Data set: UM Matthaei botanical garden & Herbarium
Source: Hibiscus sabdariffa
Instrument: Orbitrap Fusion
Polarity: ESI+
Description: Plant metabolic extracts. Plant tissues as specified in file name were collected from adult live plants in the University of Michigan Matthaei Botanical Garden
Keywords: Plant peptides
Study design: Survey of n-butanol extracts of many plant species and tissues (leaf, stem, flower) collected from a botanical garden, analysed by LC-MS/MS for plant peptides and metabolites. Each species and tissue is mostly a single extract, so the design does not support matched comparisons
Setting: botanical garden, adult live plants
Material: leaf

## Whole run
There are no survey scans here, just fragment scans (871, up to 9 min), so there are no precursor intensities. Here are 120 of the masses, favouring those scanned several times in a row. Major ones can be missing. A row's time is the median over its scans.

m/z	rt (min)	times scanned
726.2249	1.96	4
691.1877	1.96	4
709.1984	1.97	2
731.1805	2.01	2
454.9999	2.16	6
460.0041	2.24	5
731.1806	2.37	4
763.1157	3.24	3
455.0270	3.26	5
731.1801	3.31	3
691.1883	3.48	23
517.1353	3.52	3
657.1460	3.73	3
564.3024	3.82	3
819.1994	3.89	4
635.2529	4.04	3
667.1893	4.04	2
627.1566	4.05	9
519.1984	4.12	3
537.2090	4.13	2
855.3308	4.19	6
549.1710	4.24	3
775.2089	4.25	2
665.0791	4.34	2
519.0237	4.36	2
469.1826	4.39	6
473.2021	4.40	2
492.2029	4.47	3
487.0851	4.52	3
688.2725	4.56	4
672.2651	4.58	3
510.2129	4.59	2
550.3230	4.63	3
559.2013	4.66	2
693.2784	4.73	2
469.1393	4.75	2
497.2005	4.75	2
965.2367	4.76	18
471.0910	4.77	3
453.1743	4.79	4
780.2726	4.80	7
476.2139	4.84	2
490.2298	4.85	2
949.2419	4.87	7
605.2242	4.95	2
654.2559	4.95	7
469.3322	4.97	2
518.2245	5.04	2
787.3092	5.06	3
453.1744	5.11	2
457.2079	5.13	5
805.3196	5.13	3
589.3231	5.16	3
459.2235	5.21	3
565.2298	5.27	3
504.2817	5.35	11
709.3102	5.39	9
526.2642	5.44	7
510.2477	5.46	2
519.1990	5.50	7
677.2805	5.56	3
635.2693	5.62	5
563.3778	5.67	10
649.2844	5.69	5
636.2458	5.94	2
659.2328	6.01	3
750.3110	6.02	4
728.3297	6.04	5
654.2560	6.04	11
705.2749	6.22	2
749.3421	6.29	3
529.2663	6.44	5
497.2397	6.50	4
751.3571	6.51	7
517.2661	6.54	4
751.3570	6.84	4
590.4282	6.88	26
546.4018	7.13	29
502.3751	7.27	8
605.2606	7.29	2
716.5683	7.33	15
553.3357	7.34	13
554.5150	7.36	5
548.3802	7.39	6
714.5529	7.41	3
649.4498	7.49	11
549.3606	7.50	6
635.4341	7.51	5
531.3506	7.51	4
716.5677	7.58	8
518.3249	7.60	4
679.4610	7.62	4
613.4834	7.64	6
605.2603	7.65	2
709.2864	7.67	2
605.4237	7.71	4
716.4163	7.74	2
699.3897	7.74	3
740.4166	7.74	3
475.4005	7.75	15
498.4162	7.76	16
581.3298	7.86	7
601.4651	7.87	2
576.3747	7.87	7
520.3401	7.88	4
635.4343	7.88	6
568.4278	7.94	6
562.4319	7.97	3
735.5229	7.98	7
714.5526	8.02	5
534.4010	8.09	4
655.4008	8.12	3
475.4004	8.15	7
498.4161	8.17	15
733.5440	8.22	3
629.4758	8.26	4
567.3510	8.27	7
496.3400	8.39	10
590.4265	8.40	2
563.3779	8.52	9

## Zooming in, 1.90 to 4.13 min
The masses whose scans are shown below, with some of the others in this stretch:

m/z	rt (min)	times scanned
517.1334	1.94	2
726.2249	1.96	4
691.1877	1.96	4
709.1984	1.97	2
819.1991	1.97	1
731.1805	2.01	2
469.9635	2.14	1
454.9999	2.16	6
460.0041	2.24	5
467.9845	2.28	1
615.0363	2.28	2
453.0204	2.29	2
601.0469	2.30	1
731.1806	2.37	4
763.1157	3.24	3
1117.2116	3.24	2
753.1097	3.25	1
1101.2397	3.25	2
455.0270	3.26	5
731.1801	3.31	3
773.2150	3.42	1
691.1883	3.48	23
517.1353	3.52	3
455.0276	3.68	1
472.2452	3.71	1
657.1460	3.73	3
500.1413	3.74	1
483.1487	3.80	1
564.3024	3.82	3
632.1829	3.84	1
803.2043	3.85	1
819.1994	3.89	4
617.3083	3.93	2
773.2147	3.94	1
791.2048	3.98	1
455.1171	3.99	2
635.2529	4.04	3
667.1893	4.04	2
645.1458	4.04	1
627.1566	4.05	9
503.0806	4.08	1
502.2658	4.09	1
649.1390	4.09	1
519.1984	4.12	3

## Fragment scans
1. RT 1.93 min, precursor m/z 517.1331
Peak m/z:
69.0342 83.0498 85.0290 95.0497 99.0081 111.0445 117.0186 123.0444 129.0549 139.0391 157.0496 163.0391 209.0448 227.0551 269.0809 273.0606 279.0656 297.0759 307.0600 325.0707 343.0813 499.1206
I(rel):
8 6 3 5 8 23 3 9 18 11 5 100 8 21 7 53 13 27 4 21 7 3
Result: [M+H]+ of C25H24O12; a weak lead is Isochlorogenic acid A, O=C(C=Cc1ccc(O)c(O)c1)OC1CC(O)(C(=O)O)CC(OC(=O)C=Cc2ccc(O)c(O)c2)C1O or something close to it. Confidence 0.56.
Assigned peaks: 343.0813 C18H15O7+ | 325.0707 C18H13O6+ | 297.0759 C17H13O5+ | 279.0656 C17H11O4+ | 273.0606 C11H13O8+ | 269.0809 C16H13O4+ | 227.0551 C10H11O6+ | 209.0448 C10H9O5+ | 163.0391 C9H7O3+ | 157.0496 C7H9O4+ | 139.0391 C7H7O3+ | 129.0549 C6H9O3+ | 123.0444 C7H7O2+ | 111.0445 C6H7O2+ | 99.0081 C4H3O3+ | 95.0497 C6H7O+ | 83.0498 C5H7O+ | 69.0342 C4H5O+

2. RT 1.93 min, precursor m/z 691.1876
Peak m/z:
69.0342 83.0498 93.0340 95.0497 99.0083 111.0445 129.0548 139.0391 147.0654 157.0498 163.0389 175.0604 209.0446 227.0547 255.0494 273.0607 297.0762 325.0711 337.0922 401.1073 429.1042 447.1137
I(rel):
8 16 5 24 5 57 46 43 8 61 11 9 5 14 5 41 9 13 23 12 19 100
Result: Ion formula probably C32H35O17+. Confidence 0.64.
Assigned peaks: 447.1137 C18H23O13+ | 429.1042 C18H21O12+ | 401.1073 C17H21O11+ | 337.0922 C16H17O8+ | 325.0711 C18H13O6+ | 297.0762 C17H13O5+ | 273.0607 C11H13O8+ | 255.0494 C11H11O7+ | 227.0547 C10H11O6+ | 209.0446 C10H9O5+ | 175.0604 C7H11O5+ | 163.0389 C9H7O3+ | 157.0498 C7H9O4+ | 147.0654 C6H11O4+ | 139.0391 C7H7O3+ | 129.0548 C6H9O3+ | 111.0445 C6H7O2+ | 99.0083 C4H3O3+ | 95.0497 C6H7O+ | 93.0340 C6H5O+ | 83.0498 C5H7O+ | 69.0342 C4H5O+

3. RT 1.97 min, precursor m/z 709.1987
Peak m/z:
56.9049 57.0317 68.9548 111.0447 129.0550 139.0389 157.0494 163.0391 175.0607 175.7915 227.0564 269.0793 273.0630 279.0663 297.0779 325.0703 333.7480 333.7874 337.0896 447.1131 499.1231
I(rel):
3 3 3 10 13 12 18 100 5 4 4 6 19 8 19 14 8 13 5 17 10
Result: [M+H]+ of C32H36O18; a weak lead is O=C(OC1CC(O)(C(=O)O)CC(O)C1O)C1C(C(=O)OC2CC(O)(C(=O)O)CC(O)C2O)C(c2ccc(O)c(O)c2)C1c1ccc(O)c(O)c1 or something close to it. Confidence 0.50.
Assigned peaks: 499.1231 C25H23O11+ | 447.1131 C18H23O13+ | 325.0703 C18H13O6+ | 279.0663 C17H11O4+ | 175.0607 C7H11O5+ | 163.0391 C9H7O3+ | 157.0494 C7H9O4+ | 139.0389 C7H7O3+ | 129.0550 C6H9O3+ | 111.0447 C6H7O2+
Ranked candidates for C32H36O18 [M+H]+: O=C(OC1CC(O)(C(=O)O)CC(O)C1O)C1C(C(=O)OC2CC(O)(C(=O)O)CC(O)C2O)C(c2ccc(O)c(O)c2)C1c1ccc(O)c(O)c1 (0.16) | other (0.84)

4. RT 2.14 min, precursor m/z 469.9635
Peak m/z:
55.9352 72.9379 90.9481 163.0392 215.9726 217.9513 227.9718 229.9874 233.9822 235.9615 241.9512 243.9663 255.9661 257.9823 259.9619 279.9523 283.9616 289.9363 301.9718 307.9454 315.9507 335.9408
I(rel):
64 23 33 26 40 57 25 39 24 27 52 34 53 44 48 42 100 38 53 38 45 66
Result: Likely inorganic or metal-containing ion. Confidence 0.65.

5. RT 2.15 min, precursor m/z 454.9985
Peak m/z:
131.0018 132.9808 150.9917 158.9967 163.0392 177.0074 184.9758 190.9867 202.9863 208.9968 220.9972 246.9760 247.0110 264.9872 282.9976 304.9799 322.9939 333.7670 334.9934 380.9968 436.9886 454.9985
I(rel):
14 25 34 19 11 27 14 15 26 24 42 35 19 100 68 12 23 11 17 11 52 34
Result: Neutral losses: H2O to 436.9886, C2H2O3 to 380.9968. Formula: undetermined. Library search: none.

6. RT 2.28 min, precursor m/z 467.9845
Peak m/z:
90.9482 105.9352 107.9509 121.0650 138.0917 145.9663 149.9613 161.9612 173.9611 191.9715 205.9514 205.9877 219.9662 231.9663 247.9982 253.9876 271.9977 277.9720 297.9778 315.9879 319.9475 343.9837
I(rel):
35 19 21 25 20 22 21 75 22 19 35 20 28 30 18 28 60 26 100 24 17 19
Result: Likely inorganic or metal-containing ion. Confidence 0.65.

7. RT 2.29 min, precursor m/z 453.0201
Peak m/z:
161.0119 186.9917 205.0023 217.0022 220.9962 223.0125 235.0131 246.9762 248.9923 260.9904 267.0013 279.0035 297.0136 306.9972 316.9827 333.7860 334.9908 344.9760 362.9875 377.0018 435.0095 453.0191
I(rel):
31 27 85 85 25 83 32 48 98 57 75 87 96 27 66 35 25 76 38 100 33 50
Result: Neutral losses: H2O to 435.0095. Formula: undetermined. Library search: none.

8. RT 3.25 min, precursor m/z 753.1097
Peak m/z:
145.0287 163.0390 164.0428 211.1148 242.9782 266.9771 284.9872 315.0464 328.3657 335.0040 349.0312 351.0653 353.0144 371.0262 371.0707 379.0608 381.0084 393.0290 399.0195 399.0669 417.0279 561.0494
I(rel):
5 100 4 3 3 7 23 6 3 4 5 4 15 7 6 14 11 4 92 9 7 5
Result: Tentative formulas, best first: C26H29N2O24+ 0.10. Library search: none.

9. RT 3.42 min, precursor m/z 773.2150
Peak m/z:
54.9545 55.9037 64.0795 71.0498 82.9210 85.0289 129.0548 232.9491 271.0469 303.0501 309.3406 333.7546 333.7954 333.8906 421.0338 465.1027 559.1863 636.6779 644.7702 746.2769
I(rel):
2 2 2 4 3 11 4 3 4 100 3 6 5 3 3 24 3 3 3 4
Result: C33H41O21+; most likely C33H40O21 as [M+H]+. No structure assigned. Confidence 0.97. Class: Flavonoids.
Assigned peaks: 465.1027 C21H21O12+ | 303.0501 C15H11O7+ | 85.0289 C4H5O2+
Ranked candidates for C33H40O21 [M+H]+: CC1OC(OC2C(Oc3c(-c4ccc(O)c(O)c4)oc4cc(OC5OC(CO)C(O)C(O)C5O)cc(O)c4c3=O)OC(CO)C(O)C2O)C(O)C(O)C1O (0.08) | CC1OC(OCC2OC(Oc3c(-c4ccc(O)cc4)oc4cc(O)c(OC5OC(CO)C(O)C(O)C5O)c(O)c4c3=O)C(O)C(O)C2O)C(O)C(O)C1O (0.04) | CC1OC(OCC2OC(Oc3cc(O)c4c(=O)c(OC5OC(CO)C(O)C(O)C5O)c(-c5ccc(O)c(O)c5)oc4c3)C(O)C(O)C2O)C(O)C(O)C1O (0.03) | other (0.85)

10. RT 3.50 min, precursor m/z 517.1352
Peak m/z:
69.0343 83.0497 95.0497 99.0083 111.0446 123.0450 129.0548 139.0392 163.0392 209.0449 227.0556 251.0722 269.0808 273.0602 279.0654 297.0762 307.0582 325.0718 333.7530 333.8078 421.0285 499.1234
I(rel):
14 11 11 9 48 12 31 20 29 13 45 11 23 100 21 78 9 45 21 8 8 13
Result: [M+H]+ of C25H24O12; a weak lead is Isochlorogenic acid A, O=C(C=Cc1ccc(O)c(O)c1)OC1CC(O)(C(=O)O)CC(OC(=O)C=Cc2ccc(O)c(O)c2)C1O or something close to it. Confidence 0.56.
Assigned peaks: 499.1234 C25H23O11+ (H2O lost) | 325.0718 C18H13O6+ | 297.0762 C17H13O5+ | 279.0654 C17H11O4+ | 273.0602 C11H13O8+ | 269.0808 C16H13O4+ | 227.0556 C10H11O6+ | 209.0449 C10H9O5+ | 163.0392 C9H7O3+ | 139.0392 C7H7O3+ | 129.0548 C6H9O3+ | 123.0450 C7H7O2+ | 111.0446 C6H7O2+ | 99.0083 C4H3O3+ | 95.0497 C6H7O+ | 83.0497 C5H7O+ | 69.0343 C4H5O+

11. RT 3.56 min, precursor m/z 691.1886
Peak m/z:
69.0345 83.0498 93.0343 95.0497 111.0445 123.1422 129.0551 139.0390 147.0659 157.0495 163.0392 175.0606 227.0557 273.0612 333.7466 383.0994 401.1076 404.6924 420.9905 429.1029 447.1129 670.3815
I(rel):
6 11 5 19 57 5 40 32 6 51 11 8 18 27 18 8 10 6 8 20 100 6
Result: Ion formula probably C32H35O17+. Confidence 0.64.
Assigned peaks: 447.1129 C18H23O13+ | 429.1029 C18H21O12+ | 420.9905 C13H9O16+ | 401.1076 C17H21O11+ | 383.0994 C17H19O10+ | 273.0612 C11H13O8+ | 227.0557 C10H11O6+ | 175.0606 C7H11O5+ | 163.0392 C9H7O3+ | 157.0495 C7H9O4+ | 147.0659 C6H11O4+ | 139.0390 C7H7O3+ | 129.0551 C6H9O3+ | 111.0445 C6H7O2+ | 95.0497 C6H7O+ | 93.0343 C6H5O+ | 83.0498 C5H7O+ | 69.0345 C4H5O+

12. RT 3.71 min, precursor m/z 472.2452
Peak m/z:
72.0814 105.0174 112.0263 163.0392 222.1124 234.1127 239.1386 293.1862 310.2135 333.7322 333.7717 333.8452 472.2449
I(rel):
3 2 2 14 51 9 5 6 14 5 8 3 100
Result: Tentatively O=C(C=Cc1ccc(O)c(O)c1)NCCCCNCCCNC(=O)CCc1ccc(O)c(O)c1 (C25H33N3O6, [M+H]+). Confidence 0.61.
Assigned peaks: 472.2449 precursor | 310.2135 C16H28N3O3+ | 293.1862 C16H25N2O3+ | 239.1386 C12H19N2O3+ | 234.1127 C13H16NO3+ | 222.1124 C12H16NO3+ | 163.0392 C9H7O3+ | 72.0814 C4H10N+
Ranked candidates for C25H33N3O6 [M+H]+: O=C(C=Cc1ccc(O)c(O)c1)NCCCCNCCCNC(=O)CCc1ccc(O)c(O)c1 (0.61) | NCCCCN(CCCNC(=O)CCc1ccc(O)c(O)c1)C(=O)C=Cc1ccc(O)c(O)c1 (in silico) (0.03) | other (0.36)

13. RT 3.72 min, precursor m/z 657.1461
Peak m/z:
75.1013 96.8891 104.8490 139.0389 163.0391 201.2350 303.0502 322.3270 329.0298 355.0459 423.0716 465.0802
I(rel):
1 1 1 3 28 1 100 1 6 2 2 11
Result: Ion formula probably C31H29O16+. Confidence 0.58.
Assigned peaks: 465.0802 C24H17O10+ | 329.0298 C16H9O8+ | 303.0502 C15H11O7+ | 163.0391 C9H7O3+

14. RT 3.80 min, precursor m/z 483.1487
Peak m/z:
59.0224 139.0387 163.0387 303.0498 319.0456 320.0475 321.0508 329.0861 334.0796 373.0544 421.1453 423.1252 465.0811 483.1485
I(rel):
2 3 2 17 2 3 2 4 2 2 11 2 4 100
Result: Ion formula probably C20H28NaO12+. This scan alone may not settle the call.

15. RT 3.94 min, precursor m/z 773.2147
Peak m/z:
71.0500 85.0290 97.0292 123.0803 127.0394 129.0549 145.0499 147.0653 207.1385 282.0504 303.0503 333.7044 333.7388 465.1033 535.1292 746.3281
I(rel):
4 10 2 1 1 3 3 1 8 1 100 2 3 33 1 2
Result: C33H41O21+; most likely C33H40O21 as [M+H]+. No structure assigned. Confidence 0.99. Class: Flavonoids.
Assigned peaks: 465.1033 C21H21O12+ | 303.0503 C15H11O7+ | 207.1385 C13H19O2+ | 85.0290 C4H5O2+
Ranked candidates for C33H40O21 [M+H]+: CC1OC(OC2C(Oc3c(-c4ccc(O)c(O)c4)oc4cc(OC5OC(CO)C(O)C(O)C5O)cc(O)c4c3=O)OC(CO)C(O)C2O)C(O)C(O)C1O (0.08) | CC1OC(OCC2OC(Oc3c(-c4ccc(O)cc4)oc4cc(O)c(OC5OC(CO)C(O)C(O)C5O)c(O)c4c3=O)C(O)C(O)C2O)C(O)C(O)C1O (0.04) | CC1OC(OCC2OC(Oc3cc(O)c4c(=O)c(OC5OC(CO)C(O)C(O)C5O)c(-c5ccc(O)c(O)c5)oc4c3)C(O)C(O)C2O)C(O)C(O)C1O (0.03) | other (0.85)

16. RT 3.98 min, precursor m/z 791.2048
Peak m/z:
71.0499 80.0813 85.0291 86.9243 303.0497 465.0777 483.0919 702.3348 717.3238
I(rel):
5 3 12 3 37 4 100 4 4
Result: C36H39O20+; most likely C36H38O20 as [M+H]+. No structure assigned. Confidence 0.74.
Assigned peaks: 483.0919 C24H19O11+ | 303.0497 C15H11O7+ | 85.0291 C4H5O2+ | 71.0499 C4H7O+

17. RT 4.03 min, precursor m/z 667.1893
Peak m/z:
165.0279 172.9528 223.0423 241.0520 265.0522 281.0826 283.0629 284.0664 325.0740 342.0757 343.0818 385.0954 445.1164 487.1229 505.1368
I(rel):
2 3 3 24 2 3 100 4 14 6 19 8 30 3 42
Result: Ion formula C30H35O17+; adduct and structure open. This scan alone may not settle the call.

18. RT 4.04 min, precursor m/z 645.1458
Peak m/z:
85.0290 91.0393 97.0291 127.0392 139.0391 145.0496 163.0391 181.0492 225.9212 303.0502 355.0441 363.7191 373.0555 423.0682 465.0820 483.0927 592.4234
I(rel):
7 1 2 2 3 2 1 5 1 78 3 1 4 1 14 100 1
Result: C30H29O16+; most likely C30H28O16 as [M+H]+. No structure assigned. Confidence 0.89.
Assigned peaks: 483.0927 C24H19O11+ | 465.0820 C24H17O10+ | 373.0555 C18H13O9+ | 303.0502 C15H11O7+ | 181.0492 C9H9O4+ | 85.0290 C4H5O2+

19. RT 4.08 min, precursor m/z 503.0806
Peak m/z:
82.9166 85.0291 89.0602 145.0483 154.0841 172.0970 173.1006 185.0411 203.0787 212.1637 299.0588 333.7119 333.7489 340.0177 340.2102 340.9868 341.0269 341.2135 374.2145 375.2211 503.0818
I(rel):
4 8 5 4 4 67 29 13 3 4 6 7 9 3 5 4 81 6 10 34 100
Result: C21H20NaO13+; most likely C21H20O13 as [M+Na]+. No structure assigned.

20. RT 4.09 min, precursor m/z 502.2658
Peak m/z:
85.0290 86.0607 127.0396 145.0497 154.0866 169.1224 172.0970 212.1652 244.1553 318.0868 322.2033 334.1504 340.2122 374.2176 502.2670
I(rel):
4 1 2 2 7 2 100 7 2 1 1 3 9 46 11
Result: Tentative formulas, best first: C24H40NO10+ 0.65; C25H44NO5S2+ 0.16. The first would be C24H36O10 as [M+NH4]+. Assuming C24H40NO10+: assigned product ions: 374.2176 C18H32NO7+, 340.2122 C18H30NO5+, 212.1652 C12H22NO2+, 172.0970 C8H14NO3+, 154.0866 C8H12NO2+, 85.0290 C4H5O2+. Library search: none.

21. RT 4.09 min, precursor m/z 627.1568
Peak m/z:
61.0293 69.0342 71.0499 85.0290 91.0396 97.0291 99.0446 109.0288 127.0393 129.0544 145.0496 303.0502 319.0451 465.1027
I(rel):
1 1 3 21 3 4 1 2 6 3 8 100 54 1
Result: Ion formula C27H31O17+; adduct and structure open. Confidence 1.00.
Assigned peaks: 319.0451 C15H11O8+ | 303.0502 C15H11O7+ | 145.0496 C6H9O4+ | 127.0393 C6H7O3+ | 97.0291 C5H5O2+ | 85.0290 C4H5O2+

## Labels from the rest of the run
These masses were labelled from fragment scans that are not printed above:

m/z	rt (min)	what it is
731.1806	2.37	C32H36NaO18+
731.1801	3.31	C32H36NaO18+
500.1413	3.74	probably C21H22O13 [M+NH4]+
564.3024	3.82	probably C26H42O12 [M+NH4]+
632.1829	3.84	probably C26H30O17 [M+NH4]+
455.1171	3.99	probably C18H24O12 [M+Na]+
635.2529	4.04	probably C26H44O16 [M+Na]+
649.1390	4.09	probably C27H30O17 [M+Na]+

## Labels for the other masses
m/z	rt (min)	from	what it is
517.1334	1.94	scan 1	tentatively Isochlorogenic acid A or an isomer, C25H24O12 [M+H]+
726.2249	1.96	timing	probably [M+NH4]+ of the molecule that gives 709.1984 (C32H36O18)
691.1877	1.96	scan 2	tentatively C32H35O17+
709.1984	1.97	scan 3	tentatively O=C(OC1CC(O)(C(=O)O)CC(O)C1O)C1C(C(=O)OC2CC(O)(C(=O)O)CC(O)C2O)C(c2ccc(O)c(O)c2)C1c1ccc(O)c(O)c1 or an isomer, C32H36O18 [M+H]+
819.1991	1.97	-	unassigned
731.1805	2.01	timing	probably [M+Na]+ of the molecule that gives 709.1984 (C32H36O18)
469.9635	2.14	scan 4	probably an inorganic or metal-containing ion
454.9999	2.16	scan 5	unassigned
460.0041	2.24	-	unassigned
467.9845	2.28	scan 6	probably an inorganic or metal-containing ion
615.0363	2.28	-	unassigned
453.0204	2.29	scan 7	unassigned
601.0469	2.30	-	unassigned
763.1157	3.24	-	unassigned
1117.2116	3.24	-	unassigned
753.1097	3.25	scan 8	unassigned
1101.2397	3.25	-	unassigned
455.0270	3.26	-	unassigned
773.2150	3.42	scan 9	probably C33H40O21 [M+H]+
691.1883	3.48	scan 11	tentatively C32H35O17+
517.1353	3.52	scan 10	tentatively Isochlorogenic acid A or an isomer, C25H24O12 [M+H]+
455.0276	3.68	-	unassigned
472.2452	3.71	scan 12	tentatively O=C(C=Cc1ccc(O)c(O)c1)NCCCCNCCCNC(=O)CCc1ccc(O)c(O)c1, C25H33N3O6 [M+H]+
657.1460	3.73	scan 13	tentatively C31H29O16+
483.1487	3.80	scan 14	tentatively C20H28NaO12+
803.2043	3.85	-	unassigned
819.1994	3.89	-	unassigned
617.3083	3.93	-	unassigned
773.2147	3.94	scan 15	probably C33H40O21 [M+H]+
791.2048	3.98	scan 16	probably C36H38O20 [M+H]+
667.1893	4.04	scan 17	probably C30H35O17+
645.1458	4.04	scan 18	probably C30H28O16 [M+H]+
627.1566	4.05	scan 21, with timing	probably [M+H]+ of the molecule that gives 649.1390 (C27H30O17)
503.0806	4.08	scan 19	probably C21H20O13 [M+Na]+
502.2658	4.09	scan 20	unassigned
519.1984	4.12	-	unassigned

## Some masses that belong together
- At 1.97 min, 3 masses probably come from one molecule, tentatively O=C(OC1CC(O)(C(=O)O)CC(O)C1O)C1C(C(=O)OC2CC(O)(C(=O)O)CC(O)C2O)C(c2ccc(O)c(O)c2)C1c1ccc(O)c(O)c1 or an isomer (C32H36O18): 709.1984 [M+H]+, 731.1805 [M+Na]+ and 726.2249 [M+NH4]+.
- At 4.09 min, 2 masses probably come from one molecule, C27H30O17: 649.1390 [M+Na]+ and 627.1566 [M+H]+.